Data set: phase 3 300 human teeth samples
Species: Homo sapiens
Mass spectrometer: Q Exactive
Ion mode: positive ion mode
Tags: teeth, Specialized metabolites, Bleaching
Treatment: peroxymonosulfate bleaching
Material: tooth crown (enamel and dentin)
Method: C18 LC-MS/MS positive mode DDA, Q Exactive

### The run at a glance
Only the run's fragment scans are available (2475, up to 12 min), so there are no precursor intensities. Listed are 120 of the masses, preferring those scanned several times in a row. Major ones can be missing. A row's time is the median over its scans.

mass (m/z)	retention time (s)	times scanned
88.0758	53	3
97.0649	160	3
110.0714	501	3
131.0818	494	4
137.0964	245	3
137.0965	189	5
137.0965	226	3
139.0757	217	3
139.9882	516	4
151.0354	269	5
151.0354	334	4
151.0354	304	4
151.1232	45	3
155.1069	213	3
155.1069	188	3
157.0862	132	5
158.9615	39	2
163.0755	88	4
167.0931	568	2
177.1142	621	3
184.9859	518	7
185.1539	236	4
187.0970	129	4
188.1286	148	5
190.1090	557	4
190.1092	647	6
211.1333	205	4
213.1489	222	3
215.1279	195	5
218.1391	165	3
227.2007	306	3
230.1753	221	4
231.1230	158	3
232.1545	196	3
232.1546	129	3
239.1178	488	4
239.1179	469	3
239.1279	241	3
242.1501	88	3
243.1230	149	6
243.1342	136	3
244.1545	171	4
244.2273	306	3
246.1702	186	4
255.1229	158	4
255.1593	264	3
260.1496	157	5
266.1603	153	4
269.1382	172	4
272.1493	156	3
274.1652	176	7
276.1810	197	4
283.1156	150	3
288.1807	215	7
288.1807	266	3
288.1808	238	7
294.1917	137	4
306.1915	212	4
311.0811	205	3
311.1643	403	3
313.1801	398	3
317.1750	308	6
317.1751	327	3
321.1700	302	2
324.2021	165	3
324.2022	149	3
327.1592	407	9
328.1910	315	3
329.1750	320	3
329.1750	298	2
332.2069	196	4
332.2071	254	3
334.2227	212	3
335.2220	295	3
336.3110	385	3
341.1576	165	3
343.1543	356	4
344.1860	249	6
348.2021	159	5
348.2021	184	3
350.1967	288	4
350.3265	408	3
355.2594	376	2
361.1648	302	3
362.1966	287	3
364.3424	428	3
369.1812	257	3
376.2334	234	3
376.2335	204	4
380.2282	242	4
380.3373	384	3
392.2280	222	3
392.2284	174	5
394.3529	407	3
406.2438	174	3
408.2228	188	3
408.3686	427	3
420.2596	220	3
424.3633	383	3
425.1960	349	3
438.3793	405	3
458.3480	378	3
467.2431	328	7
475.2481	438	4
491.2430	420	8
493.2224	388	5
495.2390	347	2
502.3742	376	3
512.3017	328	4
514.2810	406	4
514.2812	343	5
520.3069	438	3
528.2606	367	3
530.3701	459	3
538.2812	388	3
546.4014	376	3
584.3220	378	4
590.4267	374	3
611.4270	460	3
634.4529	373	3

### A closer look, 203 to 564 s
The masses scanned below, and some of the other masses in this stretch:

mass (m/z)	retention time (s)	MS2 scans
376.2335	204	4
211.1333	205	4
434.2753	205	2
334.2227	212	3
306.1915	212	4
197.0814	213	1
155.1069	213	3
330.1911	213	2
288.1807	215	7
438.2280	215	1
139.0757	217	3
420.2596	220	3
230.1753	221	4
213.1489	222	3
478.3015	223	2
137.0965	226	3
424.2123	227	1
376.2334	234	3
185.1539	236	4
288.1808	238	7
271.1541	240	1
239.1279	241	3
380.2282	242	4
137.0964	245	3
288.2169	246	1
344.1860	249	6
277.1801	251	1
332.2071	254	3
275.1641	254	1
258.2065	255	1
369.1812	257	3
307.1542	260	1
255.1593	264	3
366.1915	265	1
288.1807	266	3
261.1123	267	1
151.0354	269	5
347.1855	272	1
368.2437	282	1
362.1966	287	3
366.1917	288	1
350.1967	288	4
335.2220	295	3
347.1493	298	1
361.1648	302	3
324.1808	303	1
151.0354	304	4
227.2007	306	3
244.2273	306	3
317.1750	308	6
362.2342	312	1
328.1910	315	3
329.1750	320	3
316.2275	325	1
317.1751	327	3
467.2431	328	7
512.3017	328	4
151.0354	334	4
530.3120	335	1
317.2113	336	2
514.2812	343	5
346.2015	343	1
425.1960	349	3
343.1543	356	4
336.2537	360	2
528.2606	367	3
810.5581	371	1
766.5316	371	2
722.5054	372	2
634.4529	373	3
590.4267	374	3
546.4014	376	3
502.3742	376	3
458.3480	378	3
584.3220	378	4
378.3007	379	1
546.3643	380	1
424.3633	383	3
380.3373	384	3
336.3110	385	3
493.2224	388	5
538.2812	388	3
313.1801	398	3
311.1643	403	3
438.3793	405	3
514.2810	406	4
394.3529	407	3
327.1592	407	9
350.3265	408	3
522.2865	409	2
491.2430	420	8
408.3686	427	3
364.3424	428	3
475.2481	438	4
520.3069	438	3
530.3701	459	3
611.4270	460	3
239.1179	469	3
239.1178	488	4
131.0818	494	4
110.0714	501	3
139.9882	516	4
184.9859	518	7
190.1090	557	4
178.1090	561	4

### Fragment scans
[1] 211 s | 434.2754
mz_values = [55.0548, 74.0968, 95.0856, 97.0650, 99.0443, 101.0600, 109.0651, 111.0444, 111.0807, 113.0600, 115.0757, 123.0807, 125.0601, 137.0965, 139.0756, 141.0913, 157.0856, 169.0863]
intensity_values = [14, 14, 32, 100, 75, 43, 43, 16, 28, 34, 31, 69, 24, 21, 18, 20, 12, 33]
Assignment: Best ion formula, uncertain: C21H40NO8+.
Assigned peaks:
- 55.0548 C4H7+
- 95.0856 C7H11+
- 97.0650 C6H9O+
- 99.0443 C5H7O2+
- 101.0600 C5H9O2+
- 109.0651 C7H9O+
- 111.0444 C6H7O2+
- 111.0807 C7H11O+
- 113.0600 C6H9O2+
- 115.0757 C6H11O2+
- 125.0601 C7H9O2+
- 137.0965 C9H13O+
- 139.0756 C8H11O2+
- 141.0913 C8H13O2+
- 157.0856 C8H13O3+
- 169.0863 C9H13O3+

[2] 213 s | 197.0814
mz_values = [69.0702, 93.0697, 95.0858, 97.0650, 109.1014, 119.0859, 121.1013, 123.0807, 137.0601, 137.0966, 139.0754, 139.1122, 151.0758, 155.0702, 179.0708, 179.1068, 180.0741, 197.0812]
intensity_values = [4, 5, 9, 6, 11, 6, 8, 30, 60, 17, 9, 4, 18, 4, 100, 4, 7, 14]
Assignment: Ion C10H13O4+, likely [M+H]+ of C10H12O4; structure open.
Assigned peaks:
- 93.0697 C7H9+
- 95.0858 C7H11+
- 97.0650 C6H9O+
- 109.1014 C8H13+ loss of C2O4
- 119.0859 C9H11+ loss of CH2O4
- 137.0601 C8H9O2+ loss of C2H4O2
- 139.0754 C8H11O2+ loss of C2H2O2
- 151.0758 C9H11O2+ loss of CH2O2
- 179.0708 C10H11O3+ loss of H2O
- 197.0812 C10H13O4+ precursor

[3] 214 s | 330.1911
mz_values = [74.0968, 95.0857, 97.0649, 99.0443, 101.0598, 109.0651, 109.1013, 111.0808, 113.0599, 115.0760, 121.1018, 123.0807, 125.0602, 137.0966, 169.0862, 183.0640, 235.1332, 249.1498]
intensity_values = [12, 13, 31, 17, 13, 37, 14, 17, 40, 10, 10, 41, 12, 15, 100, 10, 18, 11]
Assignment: Ion C16H28NO6+, likely [M+NH4]+ of C16H24O6; structure open.
Assigned peaks:
- 95.0857 C7H11+
- 97.0649 C6H9O+
- 99.0443 C5H7O2+
- 101.0598 C5H9O2+
- 109.0651 C7H9O+
- 109.1013 C8H13+
- 111.0808 C7H11O+
- 113.0599 C6H9O2+
- 115.0760 C6H11O2+
- 121.1018 C9H13+
- 125.0602 C7H9O2+
- 137.0966 C9H13O+
- 169.0862 C9H13O3+
- 235.1332 C14H19O3+
- 249.1498 C15H21O3+

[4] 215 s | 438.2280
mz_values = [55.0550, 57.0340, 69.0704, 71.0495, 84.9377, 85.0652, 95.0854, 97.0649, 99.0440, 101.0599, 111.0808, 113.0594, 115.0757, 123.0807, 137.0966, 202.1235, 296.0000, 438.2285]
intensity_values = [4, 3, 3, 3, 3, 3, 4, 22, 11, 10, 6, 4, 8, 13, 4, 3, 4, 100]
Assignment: Formula only (level 4): C26H31NO5, [M+H]+.
Assigned peaks:
- 55.0550 C4H7+
- 57.0340 C3H5O+
- 69.0704 C5H9+
- 71.0495 C4H7O+
- 85.0652 C5H9O+
- 95.0854 C7H11+
- 97.0649 C6H9O+
- 99.0440 C5H7O2+
- 101.0599 C5H9O2+
- 111.0808 C7H11O+
- 113.0594 C6H9O2+
- 115.0757 C6H11O2+
- 137.0966 C9H13O+
- 202.1235 C13H16NO+
- 438.2285 C26H32NO5+ precursor

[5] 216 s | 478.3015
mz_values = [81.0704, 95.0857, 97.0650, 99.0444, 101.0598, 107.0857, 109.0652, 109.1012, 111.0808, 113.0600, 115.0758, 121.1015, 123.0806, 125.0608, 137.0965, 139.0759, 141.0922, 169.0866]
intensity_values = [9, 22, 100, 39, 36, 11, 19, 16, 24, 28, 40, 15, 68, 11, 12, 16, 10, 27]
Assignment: Ion C23H44NO9+, likely [M+NH4]+ of C23H40O9; structure open.
Assigned peaks:
- 81.0704 C6H9+
- 95.0857 C7H11+
- 97.0650 C6H9O+
- 99.0444 C5H7O2+
- 101.0598 C5H9O2+
- 107.0857 C8H11+
- 109.0652 C7H9O+
- 109.1012 C8H13+
- 111.0808 C7H11O+
- 113.0600 C6H9O2+
- 115.0758 C6H11O2+
- 121.1015 C9H13+
- 125.0608 C7H9O2+
- 137.0965 C9H13O+
- 139.0759 C8H11O2+
- 141.0922 C8H13O2+
- 169.0866 C9H13O3+

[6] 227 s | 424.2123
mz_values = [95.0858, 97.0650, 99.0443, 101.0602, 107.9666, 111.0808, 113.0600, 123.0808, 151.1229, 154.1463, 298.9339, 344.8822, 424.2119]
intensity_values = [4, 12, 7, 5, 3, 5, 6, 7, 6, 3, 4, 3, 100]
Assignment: Best ion formula, uncertain: C25H30NO5+.
Assigned peaks:
- 95.0858 C7H11+
- 97.0650 C6H9O+
- 99.0443 C5H7O2+
- 101.0602 C5H9O2+
- 111.0808 C7H11O+
- 113.0600 C6H9O2+
- 424.2119 C25H30NO5+ precursor

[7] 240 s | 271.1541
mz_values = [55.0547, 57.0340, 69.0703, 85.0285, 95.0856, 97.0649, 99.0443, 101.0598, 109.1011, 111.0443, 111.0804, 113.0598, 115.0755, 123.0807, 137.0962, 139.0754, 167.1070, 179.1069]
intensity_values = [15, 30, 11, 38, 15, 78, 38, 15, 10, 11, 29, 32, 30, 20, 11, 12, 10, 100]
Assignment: Composition C14H23O5+; not identified further.
Assigned peaks:
- 55.0547 C4H7+
- 57.0340 C3H5O+
- 69.0703 C5H9+
- 85.0285 C4H5O2+
- 95.0856 C7H11+
- 97.0649 C6H9O+
- 99.0443 C5H7O2+
- 101.0598 C5H9O2+
- 109.1011 C8H13+
- 111.0443 C6H7O2+
- 111.0804 C7H11O+
- 113.0598 C6H9O2+
- 115.0755 C6H11O2+
- 137.0962 C9H13O+
- 139.0754 C8H11O2+
- 167.1070 C10H15O2+
- 179.1069 C11H15O2+ loss of C3H8O3

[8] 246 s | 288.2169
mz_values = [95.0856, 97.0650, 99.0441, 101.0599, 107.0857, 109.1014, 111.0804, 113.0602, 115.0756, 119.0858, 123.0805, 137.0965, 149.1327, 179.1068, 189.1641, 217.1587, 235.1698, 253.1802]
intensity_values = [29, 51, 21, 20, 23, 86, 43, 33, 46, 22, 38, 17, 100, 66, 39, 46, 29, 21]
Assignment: Ion C15H30NO4+, likely [M+NH4]+ of C15H26O4; structure open.
Assigned peaks:
- 95.0856 C7H11+
- 97.0650 C6H9O+
- 99.0441 C5H7O2+
- 101.0599 C5H9O2+
- 107.0857 C8H11+
- 109.1014 C8H13+
- 111.0804 C7H11O+
- 113.0602 C6H9O2+
- 115.0756 C6H11O2+
- 119.0858 C9H11+
- 137.0965 C9H13O+
- 149.1327 C11H17+
- 189.1641 C14H21+
- 217.1587 C15H21O+
- 235.1698 C15H23O2+ loss of 2 H2O + NH3
- 253.1802 C15H25O3+ loss of H2O + NH3

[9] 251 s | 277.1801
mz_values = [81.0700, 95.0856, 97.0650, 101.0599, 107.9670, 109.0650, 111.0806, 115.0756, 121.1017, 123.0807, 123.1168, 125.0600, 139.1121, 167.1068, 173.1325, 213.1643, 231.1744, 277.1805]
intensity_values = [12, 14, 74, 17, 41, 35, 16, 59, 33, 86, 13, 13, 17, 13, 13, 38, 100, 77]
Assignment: Composition C17H25O3+; not identified further.
Assigned peaks:
- 81.0700 C6H9+
- 95.0856 C7H11+
- 97.0650 C6H9O+
- 101.0599 C5H9O2+
- 109.0650 C7H9O+
- 111.0806 C7H11O+
- 115.0756 C6H11O2+
- 121.1017 C9H13+
- 123.1168 C9H15+
- 125.0600 C7H9O2+
- 139.1121 C9H15O+
- 167.1068 C10H15O2+
- 173.1325 C13H17+
- 213.1643 C16H21+ loss of CH2O2 + H2O
- 231.1744 C16H23O+ loss of CH2O2
- 277.1805 C17H25O3+ precursor

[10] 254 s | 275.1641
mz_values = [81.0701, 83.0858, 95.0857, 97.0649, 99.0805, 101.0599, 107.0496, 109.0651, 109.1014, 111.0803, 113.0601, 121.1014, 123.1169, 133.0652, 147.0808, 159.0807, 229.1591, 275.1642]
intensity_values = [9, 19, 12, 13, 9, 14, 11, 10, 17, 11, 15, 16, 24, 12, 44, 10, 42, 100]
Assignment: Composition C17H23O3+; not identified further.
Assigned peaks:
- 81.0701 C6H9+
- 83.0858 C6H11+
- 95.0857 C7H11+
- 97.0649 C6H9O+
- 99.0805 C6H11O+
- 101.0599 C5H9O2+
- 107.0496 C7H7O+
- 109.0651 C7H9O+
- 109.1014 C8H13+
- 111.0803 C7H11O+
- 113.0601 C6H9O2+
- 121.1014 C9H13+
- 123.1169 C9H15+
- 133.0652 C9H9O+
- 147.0808 C10H11O+
- 159.0807 C11H11O+
- 229.1591 C16H21O+ loss of CH2O2
- 275.1642 C17H23O3+ precursor

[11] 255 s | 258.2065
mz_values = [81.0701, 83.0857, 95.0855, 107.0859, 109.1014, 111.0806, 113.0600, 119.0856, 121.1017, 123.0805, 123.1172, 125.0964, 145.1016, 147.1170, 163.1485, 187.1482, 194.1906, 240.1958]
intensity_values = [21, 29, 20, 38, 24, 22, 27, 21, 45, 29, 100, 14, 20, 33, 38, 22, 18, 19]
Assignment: Ion C14H28NO3+, likely [M+NH4]+ of C14H24O3; structure open.
Assigned peaks:
- 81.0701 C6H9+
- 83.0857 C6H11+
- 95.0855 C7H11+
- 107.0859 C8H11+
- 109.1014 C8H13+
- 111.0806 C7H11O+
- 113.0600 C6H9O2+
- 119.0856 C9H11+
- 121.1017 C9H13+
- 123.1172 C9H15+
- 125.0964 C8H13O+
- 145.1016 C11H13+
- 147.1170 C11H15+
- 163.1485 C12H19+
- 187.1482 C14H19+
- 194.1906 C13H24N+ loss of CH2O2 + H2O
- 240.1958 C14H26NO2+ loss of H2O

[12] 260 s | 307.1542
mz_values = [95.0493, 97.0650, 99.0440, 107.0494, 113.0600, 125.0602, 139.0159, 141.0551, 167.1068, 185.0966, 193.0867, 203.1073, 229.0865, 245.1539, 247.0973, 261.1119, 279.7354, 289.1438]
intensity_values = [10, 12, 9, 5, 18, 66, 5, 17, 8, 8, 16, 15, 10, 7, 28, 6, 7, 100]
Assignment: Ion C17H23O5+, likely [M+H]+ of C17H22O5; structure open.
Assigned peaks:
- 95.0493 C6H7O+
- 97.0650 C6H9O+
- 99.0440 C5H7O2+
- 107.0494 C7H7O+
- 113.0600 C6H9O2+
- 125.0602 C7H9O2+
- 141.0551 C7H9O3+
- 167.1068 C10H15O2+
- 185.0966 C13H13O+
- 193.0867 C11H13O3+
- 203.1073 C13H15O2+
- 229.0865 C14H13O3+
- 245.1539 C16H21O2+ loss of CH2O3
- 247.0973 C14H15O4+ loss of C3H8O
- 261.1119 C15H17O4+ loss of C2H6O
- 289.1438 C17H21O4+ loss of H2O

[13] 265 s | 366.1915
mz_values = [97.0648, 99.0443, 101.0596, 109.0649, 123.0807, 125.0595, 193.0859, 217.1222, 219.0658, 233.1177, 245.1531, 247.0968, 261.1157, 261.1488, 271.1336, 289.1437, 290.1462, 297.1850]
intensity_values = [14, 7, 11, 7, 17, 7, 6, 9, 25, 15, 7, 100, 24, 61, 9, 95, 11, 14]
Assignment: Composition C19H28NO6+; not identified further.
Assigned peaks:
- 97.0648 C6H9O+
- 99.0443 C5H7O2+
- 101.0596 C5H9O2+
- 109.0649 C7H9O+
- 125.0595 C7H9O2+
- 193.0859 C11H13O3+
- 217.1222 C14H17O2+
- 219.0658 C12H11O4+
- 233.1177 C14H17O3+
- 247.0968 C14H15O4+
- 261.1157 C18H15NO+•
- 261.1488 C16H21O3+
- 271.1336 C17H19O3+
- 289.1437 C17H21O4+ loss of C2H7NO2

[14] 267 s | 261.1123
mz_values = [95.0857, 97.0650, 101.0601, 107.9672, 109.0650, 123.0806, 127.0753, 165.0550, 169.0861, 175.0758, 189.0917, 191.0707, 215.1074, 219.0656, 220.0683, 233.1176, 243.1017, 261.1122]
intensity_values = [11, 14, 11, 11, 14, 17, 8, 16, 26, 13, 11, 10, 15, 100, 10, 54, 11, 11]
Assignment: Composition C15H17O4+; not identified further.
Assigned peaks:
- 95.0857 C7H11+
- 97.0650 C6H9O+
- 101.0601 C5H9O2+
- 109.0650 C7H9O+
- 127.0753 C7H11O2+
- 165.0550 C9H9O3+ loss of C6H8O
- 169.0861 C9H13O3+ loss of C6H4O
- 175.0758 C11H11O2+ loss of C4H6O2
- 189.0917 C12H13O2+ loss of C3H4O2
- 191.0707 C11H11O3+ loss of C4H6O
- 215.1074 C14H15O2+ loss of CH2O2
- 219.0656 C12H11O4+ loss of C3H6
- 233.1176 C14H17O3+ loss of CO
- 243.1017 C15H15O3+ loss of H2O
- 261.1122 C15H17O4+ precursor

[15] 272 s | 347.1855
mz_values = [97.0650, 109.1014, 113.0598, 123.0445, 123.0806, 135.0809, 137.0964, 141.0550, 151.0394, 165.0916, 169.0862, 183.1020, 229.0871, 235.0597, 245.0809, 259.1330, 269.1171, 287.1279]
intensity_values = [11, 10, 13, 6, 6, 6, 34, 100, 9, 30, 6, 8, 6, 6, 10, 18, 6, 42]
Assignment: Composition C20H27O5+; not identified further.
Assigned peaks:
- 97.0650 C6H9O+
- 109.1014 C8H13+
- 113.0598 C6H9O2+
- 123.0445 C7H7O2+
- 135.0809 C9H11O+
- 137.0964 C9H13O+
- 141.0550 C7H9O3+
- 151.0394 C8H7O3+
- 165.0916 C10H13O2+
- 169.0862 C9H13O3+
- 183.1020 C10H15O3+
- 229.0871 C14H13O3+
- 235.0597 C12H11O5+
- 245.0809 C14H13O4+
- 259.1330 C16H19O3+ loss of C4H8O2
- 269.1171 C17H17O3+
- 287.1279 C17H19O4+ loss of C3H8O

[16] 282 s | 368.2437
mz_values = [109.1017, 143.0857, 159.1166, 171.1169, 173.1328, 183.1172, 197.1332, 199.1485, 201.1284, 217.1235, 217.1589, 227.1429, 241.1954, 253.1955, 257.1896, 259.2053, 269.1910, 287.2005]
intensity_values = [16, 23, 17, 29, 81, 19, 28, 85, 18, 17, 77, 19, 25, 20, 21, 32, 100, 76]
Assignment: Ion C20H34NO5+, likely [M+NH4]+ of C20H30O5; structure open.
Assigned peaks:
- 109.1017 C8H13+
- 143.0857 C11H11+
- 159.1166 C12H15+
- 171.1169 C13H15+
- 173.1328 C13H17+
- 183.1172 C14H15+
- 197.1332 C15H17+
- 199.1485 C15H19+
- 201.1284 C14H17O+
- 217.1589 C15H21O+
- 241.1954 C18H25+
- 253.1955 C19H25+
- 257.1896 C18H25O+
- 259.2053 C18H27O+
- 269.1910 C19H25O+
- 287.2005 C19H27O2+

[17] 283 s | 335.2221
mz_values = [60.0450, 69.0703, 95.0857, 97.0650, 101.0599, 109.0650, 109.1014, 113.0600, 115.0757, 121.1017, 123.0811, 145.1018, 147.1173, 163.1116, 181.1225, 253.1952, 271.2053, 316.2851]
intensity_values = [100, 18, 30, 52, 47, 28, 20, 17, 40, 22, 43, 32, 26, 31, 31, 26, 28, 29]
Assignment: Ion C20H31O4+, likely [M+H]+ of C20H30O4; structure open.
Assigned peaks:
- 69.0703 C5H9+
- 95.0857 C7H11+
- 97.0650 C6H9O+
- 101.0599 C5H9O2+
- 109.0650 C7H9O+
- 109.1014 C8H13+
- 113.0600 C6H9O2+
- 115.0757 C6H11O2+
- 121.1017 C9H13+
- 145.1018 C11H13+
- 147.1173 C11H15+
- 163.1116 C11H15O+
- 181.1225 C11H17O2+
- 253.1952 C19H25+
- 271.2053 C19H27O+ loss of CH2O2 + H2O
Chance of each structure for C20H30O4 [M+H]+:
- CC1(C(=O)O)CCCC2(C)C3CCC4CC3(CCC12)CC4C(=O)O: 0.08
- 9,13-Epidioxy-8(14)-abieten-18-oic acid, CC(C)C12C=C3CCC4C(C)(C(=O)O)CCCC4(C)C3(CC1)OO2: 0.05
- 8alpha-8-Hydroxy-12-oxo-13-abieten-18-oic acid, CC(C)C1=CC2(O)CCC3C(C)(C(=O)O)CCCC3(C)C2CC1=O: 0.05
- CC(C)C1=CC23CCC4C(C)(C(=O)O)CCCC4(C)C2CC1OO3: 0.04
- Agathic acid, C=C1CCC2C(C)(C(=O)O)CCCC2(C)C1CCC(C)=CC(=O)O: 0.04
- not listed: 0.74

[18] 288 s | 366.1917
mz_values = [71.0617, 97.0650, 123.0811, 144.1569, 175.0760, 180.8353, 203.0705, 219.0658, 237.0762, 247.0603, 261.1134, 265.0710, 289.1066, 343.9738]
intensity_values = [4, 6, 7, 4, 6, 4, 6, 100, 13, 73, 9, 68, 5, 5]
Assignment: Ion C19H28NO6+, likely [M+NH4]+ of C19H24O6; structure open.
Assigned peaks:
- 97.0650 C6H9O+
- 175.0760 C11H11O2+
- 203.0705 C12H11O3+
- 219.0658 C12H11O4+
- 237.0762 C12H13O5+
- 261.1134 C15H17O4+
- 265.0710 C13H13O6+

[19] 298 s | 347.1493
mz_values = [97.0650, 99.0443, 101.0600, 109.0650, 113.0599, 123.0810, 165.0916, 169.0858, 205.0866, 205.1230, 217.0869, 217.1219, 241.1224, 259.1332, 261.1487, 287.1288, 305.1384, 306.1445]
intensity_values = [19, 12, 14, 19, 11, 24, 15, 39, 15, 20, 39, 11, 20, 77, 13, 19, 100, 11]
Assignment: Composition C19H23O6+; not identified further.
Assigned peaks:
- 97.0650 C6H9O+
- 99.0443 C5H7O2+
- 101.0600 C5H9O2+
- 109.0650 C7H9O+
- 113.0599 C6H9O2+
- 165.0916 C10H13O2+
- 169.0858 C9H13O3+
- 205.0866 C12H13O3+
- 205.1230 C13H17O2+
- 217.0869 C13H13O3+
- 217.1219 C14H17O2+
- 241.1224 C16H17O2+
- 259.1332 C16H19O3+ loss of C3H4O3
- 261.1487 C16H21O3+ loss of C3H2O3
- 287.1288 C17H19O4+ loss of C2H4O2
- 305.1384 C17H21O5+ loss of C2H2O

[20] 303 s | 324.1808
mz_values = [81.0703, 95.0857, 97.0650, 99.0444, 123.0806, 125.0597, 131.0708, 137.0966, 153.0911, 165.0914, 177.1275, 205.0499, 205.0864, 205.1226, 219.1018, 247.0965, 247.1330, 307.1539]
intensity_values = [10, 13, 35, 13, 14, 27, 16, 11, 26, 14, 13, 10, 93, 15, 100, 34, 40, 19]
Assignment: Ion C17H26NO5+, likely [M+NH4]+ of C17H22O5; structure open.
Assigned peaks:
- 81.0703 C6H9+
- 95.0857 C7H11+
- 97.0650 C6H9O+
- 99.0444 C5H7O2+
- 125.0597 C7H9O2+
- 131.0708 C6H11O3+
- 137.0966 C9H13O+
- 153.0911 C9H13O2+
- 165.0914 C10H13O2+
- 177.1275 C12H17O+
- 205.0864 C12H13O3+
- 205.1226 C13H17O2+
- 219.1018 C13H15O3+
- 247.0965 C14H15O4+
- 247.1330 C15H19O3+ loss of C2H7NO2
- 307.1539 C17H23O5+ loss of NH3

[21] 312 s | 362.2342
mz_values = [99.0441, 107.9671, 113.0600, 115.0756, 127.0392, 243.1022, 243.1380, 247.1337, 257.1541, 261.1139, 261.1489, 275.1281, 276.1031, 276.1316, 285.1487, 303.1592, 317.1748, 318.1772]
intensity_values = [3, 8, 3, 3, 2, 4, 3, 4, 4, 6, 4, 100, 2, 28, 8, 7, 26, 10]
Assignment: Formula candidates: C21H32NO4+, score 0.24. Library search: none.

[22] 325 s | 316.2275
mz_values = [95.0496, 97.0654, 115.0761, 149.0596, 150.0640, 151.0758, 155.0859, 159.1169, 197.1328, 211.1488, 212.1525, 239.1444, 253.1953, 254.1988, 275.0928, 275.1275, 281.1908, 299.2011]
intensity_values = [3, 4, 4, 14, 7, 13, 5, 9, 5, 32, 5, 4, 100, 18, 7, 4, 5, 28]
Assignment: Ion C20H30NO2+, likely [M+NH4]+ of C20H26O2; structure open.
Assigned peaks:
- 149.0596 C9H9O2+
- 151.0758 C9H11O2+
- 155.0859 C12H11+
- 159.1169 C12H15+
- 197.1328 C15H17+
- 211.1488 C16H19+
- 253.1953 C19H25+ loss of CH5NO2
- 281.1908 C20H25O+ loss of H2O + NH3
- 299.2011 C20H27O2+ loss of NH3
Chance of each structure for C20H26O2 [M+NH4]+:
- CC(C)c1ccc2c(c1)CC(=O)C1C(C)(C=O)CCCC21C: 0.17
- CC(C)c1ccc2c(c1)CC1OC(=O)C3(C)CCCC2(C)C13: 0.05
- CC(C)c1ccc2c(c1)CCC1C3(C)CCCC21C(=O)OC3 (in silico): 0.03
- not listed: 0.75

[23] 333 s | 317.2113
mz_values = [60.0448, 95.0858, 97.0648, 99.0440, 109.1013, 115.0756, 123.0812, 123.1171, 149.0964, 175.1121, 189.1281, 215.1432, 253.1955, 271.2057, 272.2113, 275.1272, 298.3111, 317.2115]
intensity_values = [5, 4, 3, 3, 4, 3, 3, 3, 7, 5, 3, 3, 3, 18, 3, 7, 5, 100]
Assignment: Ion C20H29O3+, likely [M+H]+ of C20H28O3; structure open.
Assigned peaks:
- 95.0858 C7H11+
- 97.0648 C6H9O+
- 99.0440 C5H7O2+
- 109.1013 C8H13+
- 115.0756 C6H11O2+
- 123.1171 C9H15+
- 149.0964 C10H13O+
- 175.1121 C12H15O+
- 189.1281 C13H17O+
- 215.1432 C15H19O+
- 253.1955 C19H25+ loss of CH2O2 + H2O
- 271.2057 C19H27O+ loss of CH2O2
- 317.2115 C20H29O3+ precursor
Chance of each structure:
- C=CC1(C)CCC2=C(CCC3C(C)(C(=O)O)CCCC23C)C1=O as [M+H]+: 0.07
- CC(C)C1=CCC2C(=CCC3C(C)(C(=O)O)CCCC23C)C1=O as [M+H]+: 0.07
- Spongia-13(16),14-dien-19-oic acid, CC1(C(=O)O)CCCC2(C)C1CCC1(C)c3cocc3CCC12 as [M+H]+: 0.05
- CC(C)C1(O)C=C2C(=O)CC3C(C)(C(=O)O)CCCC3(C)C2CC1 as [M+H-H2O]+: 0.05
- 4beta-Carboxy-19-nortotarol, CC(C)c1c(O)ccc2c1CCC1C(C)(C(=O)O)CCCC21C as [M+H]+: 0.03
- not listed: 0.73

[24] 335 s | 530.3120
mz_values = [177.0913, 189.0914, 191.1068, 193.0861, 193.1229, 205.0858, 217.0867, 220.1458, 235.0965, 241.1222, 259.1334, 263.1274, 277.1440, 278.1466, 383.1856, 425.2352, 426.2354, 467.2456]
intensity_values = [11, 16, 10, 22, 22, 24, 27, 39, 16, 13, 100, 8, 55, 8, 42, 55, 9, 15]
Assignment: Composition C30H44NO7+; not identified further.
Assigned peaks:
- 177.0913 C11H13O2+
- 189.0914 C12H13O2+
- 191.1068 C12H15O2+
- 193.0861 C11H13O3+
- 193.1229 C12H17O2+
- 205.0858 C12H13O3+
- 217.0867 C13H13O3+
- 220.1458 C14H20O2+•
- 235.0965 C13H15O4+
- 241.1222 C16H17O2+
- 259.1334 C16H19O3+
- 277.1440 C16H21O4+
- 383.1856 C23H27O5+
- 425.2352 C29H31NO2+•

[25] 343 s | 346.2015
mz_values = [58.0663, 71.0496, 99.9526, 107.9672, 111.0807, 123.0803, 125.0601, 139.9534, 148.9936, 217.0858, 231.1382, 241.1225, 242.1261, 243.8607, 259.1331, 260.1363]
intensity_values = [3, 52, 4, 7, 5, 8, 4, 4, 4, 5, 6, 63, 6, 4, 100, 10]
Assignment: Best ion formula, uncertain: C20H28NO4+.
Assigned peaks:
- 71.0496 C4H7O+
- 111.0807 C7H11O+
- 217.0858 C13H13O3+
- 231.1382 C15H19O2+
- 241.1225 C16H17O2+
- 259.1331 C16H19O3+ loss of C4H9NO

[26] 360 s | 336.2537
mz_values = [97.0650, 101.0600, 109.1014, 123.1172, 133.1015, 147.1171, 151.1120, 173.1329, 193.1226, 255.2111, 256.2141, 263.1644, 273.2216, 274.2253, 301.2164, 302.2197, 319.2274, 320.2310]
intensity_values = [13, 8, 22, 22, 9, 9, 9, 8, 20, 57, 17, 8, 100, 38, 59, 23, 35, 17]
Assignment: Ion C20H34NO3+, likely [M+NH4]+ of C20H30O3; structure open. Class: Prenol lipids.
Assigned peaks:
- 97.0650 C6H9O+
- 101.0600 C5H9O2+
- 109.1014 C8H13+
- 123.1172 C9H15+
- 133.1015 C10H13+
- 147.1171 C11H15+
- 151.1120 C10H15O+
- 173.1329 C13H17+
- 193.1226 C12H17O2+
- 255.2111 C19H27+
- 263.1644 C16H23O3+ loss of C4H11N
- 273.2216 C19H29O+ loss of CH5NO2
- 301.2164 C20H29O2+ loss of H2O + NH3
- 319.2274 C20H31O3+ loss of NH3
Chance of each structure for C20H30O3 [M+NH4]+:
- Isosteviol, CC12CCC3C(CCC4C(C)(C(=O)O)CCCC34C)(CC1=O)C2: 0.45
- CC(C)C1=CC2(O)CCC3C(C)(C)CCCC34C(=O)OC24CC1: 0.05
- not listed: 0.50

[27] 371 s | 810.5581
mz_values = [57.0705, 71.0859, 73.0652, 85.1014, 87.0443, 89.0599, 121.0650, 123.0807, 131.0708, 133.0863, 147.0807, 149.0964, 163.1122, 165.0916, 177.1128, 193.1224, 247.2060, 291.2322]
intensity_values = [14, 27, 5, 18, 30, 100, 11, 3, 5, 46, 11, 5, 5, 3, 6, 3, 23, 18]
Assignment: Tentatively CCCCCCCCCc1ccc(OCCOCCOCCOCCOCCOCCOCCOCCOCCOCCOCCOCCOCCO)cc1 or a related isomer (C41H76O14, [M+NH4]+).
Assigned peaks:
- 57.0705 C4H9+
- 71.0859 C5H11+
- 73.0652 C4H9O+
- 85.1014 C6H13+
- 87.0443 C4H7O2+
- 89.0599 C4H9O2+
- 121.0650 C8H9O+
- 131.0708 C6H11O3+
- 133.0863 C6H13O3+
- 147.0807 C10H11O+
- 149.0964 C10H13O+
- 163.1122 C11H15O+
- 177.1128 C8H17O4+
- 247.2060 C17H27O+
- 291.2322 C19H31O2+
Chance of each structure for C41H76O14 [M+NH4]+:
- CCCCCCCCCc1ccc(OCCOCCOCCOCCOCCOCCOCCOCCOCCOCCOCCOCCOCCO)cc1: 0.23
- CCCCCCC(C)(C)c1ccc(OCCOCCOCCOCCOCCOCCOCCOCCOCCOCCOCCOCCOCCO)cc1: 0.05
- CCC(C)CCC(CC)c1ccc(OCCOCCOCCOCCOCCOCCOCCOCCOCCOCCOCCOCCOCCO)cc1: 0.05
- CCCCCC(C)(CC)c1ccc(OCCOCCOCCOCCOCCOCCOCCOCCOCCOCCOCCOCCOCCO)cc1: 0.03
- not listed: 0.64

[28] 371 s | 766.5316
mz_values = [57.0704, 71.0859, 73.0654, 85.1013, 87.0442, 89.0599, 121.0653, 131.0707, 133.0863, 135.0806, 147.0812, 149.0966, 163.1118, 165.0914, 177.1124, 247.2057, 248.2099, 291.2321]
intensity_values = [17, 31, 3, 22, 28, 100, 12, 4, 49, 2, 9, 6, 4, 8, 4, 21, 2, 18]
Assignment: Tentatively CCCCCCCCCc1ccc(OCCOCCOCCOCCOCCOCCOCCOCCOCCOCCOCCOCCO)cc1 or a related isomer (C39H72O13, [M+NH4]+). Class: Phenol ethers.
Assigned peaks:
- 57.0704 C4H9+
- 71.0859 C5H11+
- 85.1013 C6H13+
- 87.0442 C4H7O2+
- 89.0599 C4H9O2+
- 121.0653 C8H9O+
- 131.0707 C6H11O3+
- 133.0863 C6H13O3+
- 147.0812 C10H11O+
- 149.0966 C10H13O+
- 163.1118 C11H15O+
- 165.0914 C10H13O2+
- 177.1124 C8H17O4+
- 247.2057 C17H27O+
- 291.2321 C19H31O2+
Chance of each structure for C39H72O13 [M+NH4]+:
- CCCCCCCCCc1ccc(OCCOCCOCCOCCOCCOCCOCCOCCOCCOCCOCCOCCO)cc1: 0.34
- CCCCCCC(C)(C)c1ccc(OCCOCCOCCOCCOCCOCCOCCOCCOCCOCCOCCOCCO)cc1: 0.10
- CCC(C)CCC(CC)c1ccc(OCCOCCOCCOCCOCCOCCOCCOCCOCCOCCOCCOCCO)cc1: 0.06
- CCCCC(CCCC)c1ccc(OCCOCCOCCOCCOCCOCCOCCOCCOCCOCCOCCOCCO)cc1: 0.03
- not listed: 0.47

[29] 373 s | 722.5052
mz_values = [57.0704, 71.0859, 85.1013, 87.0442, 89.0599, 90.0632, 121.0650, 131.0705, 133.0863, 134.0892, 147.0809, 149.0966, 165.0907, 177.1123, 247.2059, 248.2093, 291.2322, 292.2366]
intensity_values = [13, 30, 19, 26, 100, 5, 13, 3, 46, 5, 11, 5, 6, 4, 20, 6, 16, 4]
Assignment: Tentatively CCCCCCCCCc1ccc(OCCOCCOCCOCCOCCOCCOCCOCCOCCOCCOCCO)cc1 or a related isomer (C37H68O12, [M+NH4]+). Class: Phenol ethers.
Assigned peaks:
- 57.0704 C4H9+
- 71.0859 C5H11+
- 85.1013 C6H13+
- 87.0442 C4H7O2+
- 89.0599 C4H9O2+
- 121.0650 C8H9O+
- 133.0863 C6H13O3+
- 147.0809 C10H11O+
- 149.0966 C10H13O+
- 165.0907 C10H13O2+
- 247.2059 C17H27O+
- 291.2322 C19H31O2+
Chance of each structure for C37H68O12 [M+NH4]+:
- CCCCCCCCCc1ccc(OCCOCCOCCOCCOCCOCCOCCOCCOCCOCCOCCO)cc1: 0.37
- CCCCCCC(C)(C)c1ccc(OCCOCCOCCOCCOCCOCCOCCOCCOCCOCCOCCO)cc1: 0.11
- CCC(C)CCC(CC)c1ccc(OCCOCCOCCOCCOCCOCCOCCOCCOCCOCCOCCO)cc1: 0.06
- not listed: 0.46

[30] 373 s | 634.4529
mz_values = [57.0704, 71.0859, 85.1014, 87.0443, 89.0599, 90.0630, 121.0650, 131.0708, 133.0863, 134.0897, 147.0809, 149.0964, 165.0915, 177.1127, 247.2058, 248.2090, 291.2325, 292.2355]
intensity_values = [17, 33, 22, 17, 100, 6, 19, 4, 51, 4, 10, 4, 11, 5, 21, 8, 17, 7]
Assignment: [M+NH4]+, C33H60O10, CCCCCCCCCc1ccc(OCCOCCOCCOCCOCCOCCOCCOCCOCCO)cc1, Nonoxynol-9 [level 2]. Belongs to Benzenoids > Phenol ethers.
Assigned peaks:
- 57.0704 C4H9+ (piece *CCCC)
- 71.0859 C5H11+ (piece *CCCCC)
- 85.1014 C6H13+ (piece *CCCCCC)
- 87.0443 C4H7O2+
- 89.0599 C4H9O2+ (piece *CCOCCO)
- 121.0650 C8H9O+
- 131.0708 C6H11O3+
- 133.0863 C6H13O3+ (piece *CCOCCOCCO)
- 147.0809 C10H11O+
- 149.0964 C10H13O+
- 165.0915 C10H13O2+
- 177.1127 C8H17O4+ (piece *CCOCCOCCOCCO)
- 247.2058 C17H27O+ (piece *CCOc1ccc(CCCCCCCCC)cc1)
- 291.2325 C19H31O2+ (piece *CCOCCOc1ccc(CCCCCCCCC)cc1)

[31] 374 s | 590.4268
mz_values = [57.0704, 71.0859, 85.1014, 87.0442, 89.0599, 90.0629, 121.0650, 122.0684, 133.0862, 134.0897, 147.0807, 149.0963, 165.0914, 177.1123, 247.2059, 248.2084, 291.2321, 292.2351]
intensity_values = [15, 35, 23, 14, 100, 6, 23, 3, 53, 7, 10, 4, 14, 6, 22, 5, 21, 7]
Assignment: Tentatively CCCCCCCCCc1ccc(OCCOCCOCCOCCOCCOCCOCCOCCO)cc1 or a related isomer (C31H56O9, [M+NH4]+). Class: Phenol ethers.
Assigned peaks:
- 57.0704 C4H9+
- 71.0859 C5H11+
- 85.1014 C6H13+
- 87.0442 C4H7O2+
- 121.0650 C8H9O+
- 147.0807 C10H11O+
- 149.0963 C10H13O+
- 165.0914 C10H13O2+
- 247.2059 C17H27O+
- 291.2321 C19H31O2+
Chance of each structure for C31H56O9 [M+NH4]+:
- CCCCCCCCCc1ccc(OCCOCCOCCOCCOCCOCCOCCOCCO)cc1: 0.42
- CCCCCCC(C)(C)c1ccc(OCCOCCOCCOCCOCCOCCOCCOCCO)cc1: 0.07
- CCC(C)CCC(CC)c1ccc(OCCOCCOCCOCCOCCOCCOCCOCCO)cc1: 0.03
- not listed: 0.48

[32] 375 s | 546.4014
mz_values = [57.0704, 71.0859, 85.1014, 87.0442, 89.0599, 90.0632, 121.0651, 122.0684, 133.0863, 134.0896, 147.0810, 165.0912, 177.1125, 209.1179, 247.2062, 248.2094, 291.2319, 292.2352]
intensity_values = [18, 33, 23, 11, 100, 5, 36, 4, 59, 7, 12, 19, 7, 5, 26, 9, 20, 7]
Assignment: Tentatively CCCCCCCCCc1ccc(OCCOCCOCCOCCOCCOCCOCCO)cc1 or a related isomer (C29H52O8, [M+NH4]+). Class: Benzene and substituted derivatives.
Assigned peaks:
- 57.0704 C4H9+
- 71.0859 C5H11+
- 85.1014 C6H13+
- 87.0442 C4H7O2+
- 121.0651 C8H9O+
- 147.0810 C10H11O+
- 165.0912 C10H13O2+
- 209.1179 C12H17O3+
- 247.2062 C17H27O+
- 291.2319 C19H31O2+
Chance of each structure for C29H52O8 [M+NH4]+:
- CCCCCCCCCc1ccc(OCCOCCOCCOCCOCCOCCOCCO)cc1: 0.22
- CCCCCCC(C)(C)c1ccc(OCCOCCOCCOCCOCCOCCOCCO)cc1: 0.18
- not listed: 0.60

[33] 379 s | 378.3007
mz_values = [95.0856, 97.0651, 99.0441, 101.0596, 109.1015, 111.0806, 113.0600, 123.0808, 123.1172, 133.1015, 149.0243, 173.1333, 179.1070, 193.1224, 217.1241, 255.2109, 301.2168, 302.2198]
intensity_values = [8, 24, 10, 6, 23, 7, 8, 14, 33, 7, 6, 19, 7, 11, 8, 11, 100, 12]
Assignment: Best ion formula, uncertain: C23H40NO3+.
Assigned peaks:
- 95.0856 C7H11+
- 97.0651 C6H9O+
- 99.0441 C5H7O2+
- 101.0596 C5H9O2+
- 109.1015 C8H13+
- 111.0806 C7H11O+
- 113.0600 C6H9O2+
- 123.1172 C9H15+
- 133.1015 C10H13+
- 149.0243 C8H5O3+
- 173.1333 C13H17+
- 179.1070 C11H15O2+
- 193.1224 C12H17O2+
- 301.2168 C20H29O2+

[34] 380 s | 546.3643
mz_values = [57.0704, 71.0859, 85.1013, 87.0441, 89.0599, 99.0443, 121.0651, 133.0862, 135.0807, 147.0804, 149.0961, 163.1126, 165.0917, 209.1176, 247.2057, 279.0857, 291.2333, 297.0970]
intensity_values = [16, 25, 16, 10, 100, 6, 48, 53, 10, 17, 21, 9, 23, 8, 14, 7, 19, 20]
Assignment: Best ion formula, uncertain: C28H52NO9+.
Assigned peaks:
- 57.0704 C4H9+
- 71.0859 C5H11+
- 85.1013 C6H13+
- 87.0441 C4H7O2+
- 89.0599 C4H9O2+
- 99.0443 C5H7O2+
- 121.0651 C8H9O+
- 133.0862 C6H13O3+
- 135.0807 C9H11O+
- 147.0804 C10H11O+
- 149.0961 C10H13O+
- 163.1126 C11H15O+
- 165.0917 C10H13O2+
- 209.1176 C12H17O3+
- 247.2057 C17H27O+
- 291.2333 C19H31O2+
- 297.0970 C14H17O7+

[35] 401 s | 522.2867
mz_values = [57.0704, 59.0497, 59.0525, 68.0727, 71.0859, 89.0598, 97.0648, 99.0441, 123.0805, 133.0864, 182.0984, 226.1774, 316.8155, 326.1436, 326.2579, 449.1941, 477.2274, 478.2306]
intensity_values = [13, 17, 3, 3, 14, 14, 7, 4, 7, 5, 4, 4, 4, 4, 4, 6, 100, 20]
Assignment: Fragments with one fitting formula: 97.0648 C6H9O+, 89.0598 C4H9O2+, 71.0859 C5H11+, 59.0497 C3H7O+, 57.0704 C4H9+. Formula candidates: C31H40NO6+, score 0.17. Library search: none.

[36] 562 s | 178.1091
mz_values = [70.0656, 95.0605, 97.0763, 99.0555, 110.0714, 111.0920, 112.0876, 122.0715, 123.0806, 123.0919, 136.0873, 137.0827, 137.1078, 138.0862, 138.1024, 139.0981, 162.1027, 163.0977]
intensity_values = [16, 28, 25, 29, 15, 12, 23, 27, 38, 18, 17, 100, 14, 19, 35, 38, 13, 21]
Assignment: Best ion formula, uncertain: C8H12N5+.
Assigned peaks:
- 70.0656 C4H8N+
- 95.0605 C5H7N2+ loss of C3H5N3
- 97.0763 C5H9N2+ loss of C3H3N3
- 110.0714 C5H8N3+ loss of C3H4N2
- 111.0920 C6H11N2+ loss of C2HN3
- 112.0876 C5H10N3+ loss of C3H2N2
- 122.0715 C6H8N3+ loss of C2H4N2
- 136.0873 C7H10N3+ loss of CH2N2
- 137.0827 C6H9N4+ loss of C2H3N
- 138.1024 C7H12N3+ loss of CN2
- 139.0981 C6H11N4+ loss of C2HN

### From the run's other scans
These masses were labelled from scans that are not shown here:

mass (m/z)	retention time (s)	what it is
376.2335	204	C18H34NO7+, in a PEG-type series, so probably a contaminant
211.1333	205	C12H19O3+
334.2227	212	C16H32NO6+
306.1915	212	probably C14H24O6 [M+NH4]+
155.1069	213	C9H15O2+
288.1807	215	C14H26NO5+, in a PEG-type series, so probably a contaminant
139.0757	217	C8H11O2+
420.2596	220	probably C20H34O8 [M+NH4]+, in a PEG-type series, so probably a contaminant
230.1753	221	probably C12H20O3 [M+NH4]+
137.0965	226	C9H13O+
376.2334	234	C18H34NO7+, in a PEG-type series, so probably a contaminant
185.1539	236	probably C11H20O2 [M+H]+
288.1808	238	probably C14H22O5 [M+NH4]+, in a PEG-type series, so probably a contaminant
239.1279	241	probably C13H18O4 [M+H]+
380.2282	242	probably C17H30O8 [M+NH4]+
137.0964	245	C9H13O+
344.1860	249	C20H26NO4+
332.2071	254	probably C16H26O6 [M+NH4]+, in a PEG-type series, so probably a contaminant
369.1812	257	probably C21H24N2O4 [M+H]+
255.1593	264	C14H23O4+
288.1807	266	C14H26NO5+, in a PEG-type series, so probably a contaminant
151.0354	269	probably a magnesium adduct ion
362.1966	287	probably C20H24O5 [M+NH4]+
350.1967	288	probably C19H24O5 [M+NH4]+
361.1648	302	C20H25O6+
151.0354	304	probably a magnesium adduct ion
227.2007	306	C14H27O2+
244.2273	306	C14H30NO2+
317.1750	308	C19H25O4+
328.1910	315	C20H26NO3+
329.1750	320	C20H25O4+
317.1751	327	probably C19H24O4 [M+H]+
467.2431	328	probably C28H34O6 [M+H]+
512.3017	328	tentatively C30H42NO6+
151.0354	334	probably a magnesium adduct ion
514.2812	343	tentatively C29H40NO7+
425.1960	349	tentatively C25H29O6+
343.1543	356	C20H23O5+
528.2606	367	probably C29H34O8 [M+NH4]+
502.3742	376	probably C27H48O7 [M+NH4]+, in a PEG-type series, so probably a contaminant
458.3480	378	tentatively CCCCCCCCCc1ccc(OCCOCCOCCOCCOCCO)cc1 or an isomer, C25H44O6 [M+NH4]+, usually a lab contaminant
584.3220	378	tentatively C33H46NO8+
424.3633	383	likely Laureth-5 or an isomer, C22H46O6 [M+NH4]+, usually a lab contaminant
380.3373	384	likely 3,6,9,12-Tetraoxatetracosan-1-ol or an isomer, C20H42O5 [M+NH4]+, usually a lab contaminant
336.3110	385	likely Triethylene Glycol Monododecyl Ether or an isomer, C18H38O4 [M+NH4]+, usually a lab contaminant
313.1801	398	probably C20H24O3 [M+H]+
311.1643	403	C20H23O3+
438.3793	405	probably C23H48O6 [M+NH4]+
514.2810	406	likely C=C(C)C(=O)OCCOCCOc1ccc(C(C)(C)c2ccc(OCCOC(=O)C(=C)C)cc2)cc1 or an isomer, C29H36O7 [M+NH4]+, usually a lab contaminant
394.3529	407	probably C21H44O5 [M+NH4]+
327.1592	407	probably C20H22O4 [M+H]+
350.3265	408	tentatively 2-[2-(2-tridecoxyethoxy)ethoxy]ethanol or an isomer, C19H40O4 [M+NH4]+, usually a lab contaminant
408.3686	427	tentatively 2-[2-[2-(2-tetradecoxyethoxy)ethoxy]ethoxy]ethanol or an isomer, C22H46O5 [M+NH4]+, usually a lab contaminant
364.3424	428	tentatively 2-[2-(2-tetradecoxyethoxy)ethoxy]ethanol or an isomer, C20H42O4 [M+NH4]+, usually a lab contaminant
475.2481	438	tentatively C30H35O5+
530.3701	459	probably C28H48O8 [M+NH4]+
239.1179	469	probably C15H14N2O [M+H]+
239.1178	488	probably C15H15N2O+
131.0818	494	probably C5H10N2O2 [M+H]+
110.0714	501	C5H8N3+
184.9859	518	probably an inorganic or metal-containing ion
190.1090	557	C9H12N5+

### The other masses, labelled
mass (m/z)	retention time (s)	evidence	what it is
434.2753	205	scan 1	tentatively C21H40NO8+
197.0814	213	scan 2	probably C10H12O4 [M+H]+
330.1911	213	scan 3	probably C16H24O6 [M+NH4]+
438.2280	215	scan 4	probably C26H31NO5 [M+H]+
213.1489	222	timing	probably [M+H]+ of the molecule that gives 230.1753 (C12H20O3)
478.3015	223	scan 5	probably C23H40O9 [M+NH4]+
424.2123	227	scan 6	tentatively C25H30NO5+
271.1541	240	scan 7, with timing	probably [M+H]+ of the molecule that gives 288.1808 (C14H22O5), in a PEG-type series, so probably a contaminant
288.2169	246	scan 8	probably C15H26O4 [M+NH4]+
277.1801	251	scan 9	C17H25O3+
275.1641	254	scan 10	C17H23O3+
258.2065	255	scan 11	probably C14H24O3 [M+NH4]+
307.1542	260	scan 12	probably C17H22O5 [M+H]+
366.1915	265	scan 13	C19H28NO6+
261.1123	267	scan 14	C15H17O4+
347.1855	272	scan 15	C20H27O5+
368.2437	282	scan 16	probably C20H30O5 [M+NH4]+
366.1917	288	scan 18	probably C19H24O6 [M+NH4]+
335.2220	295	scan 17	probably C20H30O4 [M+H]+
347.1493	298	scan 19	C19H23O6+
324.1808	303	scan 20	probably C17H22O5 [M+NH4]+
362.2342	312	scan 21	not assigned
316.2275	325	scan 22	probably C20H26O2 [M+NH4]+
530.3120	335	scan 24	C30H44NO7+
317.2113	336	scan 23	probably C20H28O3 [M+H]+
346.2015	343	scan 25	tentatively C20H28NO4+
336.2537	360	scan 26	probably C20H30O3 [M+NH4]+
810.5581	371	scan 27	tentatively CCCCCCCCCc1ccc(OCCOCCOCCOCCOCCOCCOCCOCCOCCOCCOCCOCCOCCO)cc1 or an isomer, C41H76O14 [M+NH4]+, usually a lab contaminant
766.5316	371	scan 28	tentatively CCCCCCCCCc1ccc(OCCOCCOCCOCCOCCOCCOCCOCCOCCOCCOCCOCCO)cc1 or an isomer, C39H72O13 [M+NH4]+, usually a lab contaminant
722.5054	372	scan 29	tentatively CCCCCCCCCc1ccc(OCCOCCOCCOCCOCCOCCOCCOCCOCCOCCOCCO)cc1 or an isomer, C37H68O12 [M+NH4]+, usually a lab contaminant
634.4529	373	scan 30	putatively Nonoxynol-9, C33H60O10 [M+NH4]+, usually a lab contaminant
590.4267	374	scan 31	tentatively CCCCCCCCCc1ccc(OCCOCCOCCOCCOCCOCCOCCOCCO)cc1 or an isomer, C31H56O9 [M+NH4]+, usually a lab contaminant
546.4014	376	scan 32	tentatively CCCCCCCCCc1ccc(OCCOCCOCCOCCOCCOCCOCCO)cc1 or an isomer, C29H52O8 [M+NH4]+, usually a lab contaminant
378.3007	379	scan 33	tentatively C23H40NO3+
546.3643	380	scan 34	tentatively C28H52NO9+
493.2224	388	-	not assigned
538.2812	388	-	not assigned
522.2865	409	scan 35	not assigned
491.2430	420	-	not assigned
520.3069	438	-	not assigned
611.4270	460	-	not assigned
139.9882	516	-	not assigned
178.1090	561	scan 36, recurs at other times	tentatively C8H12N5+ (perhaps background, or a peak's tail)

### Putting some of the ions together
- At 221 s, 2 masses probably come from one molecule, C12H20O3: 230.1753 [M+NH4]+ and 213.1489 [M+H]+.
- At 238 s, 2 masses probably come from one molecule, C14H22O5, in a PEG-type series, so probably a contaminant: 288.1808 [M+NH4]+ and 271.1541 [M+H]+.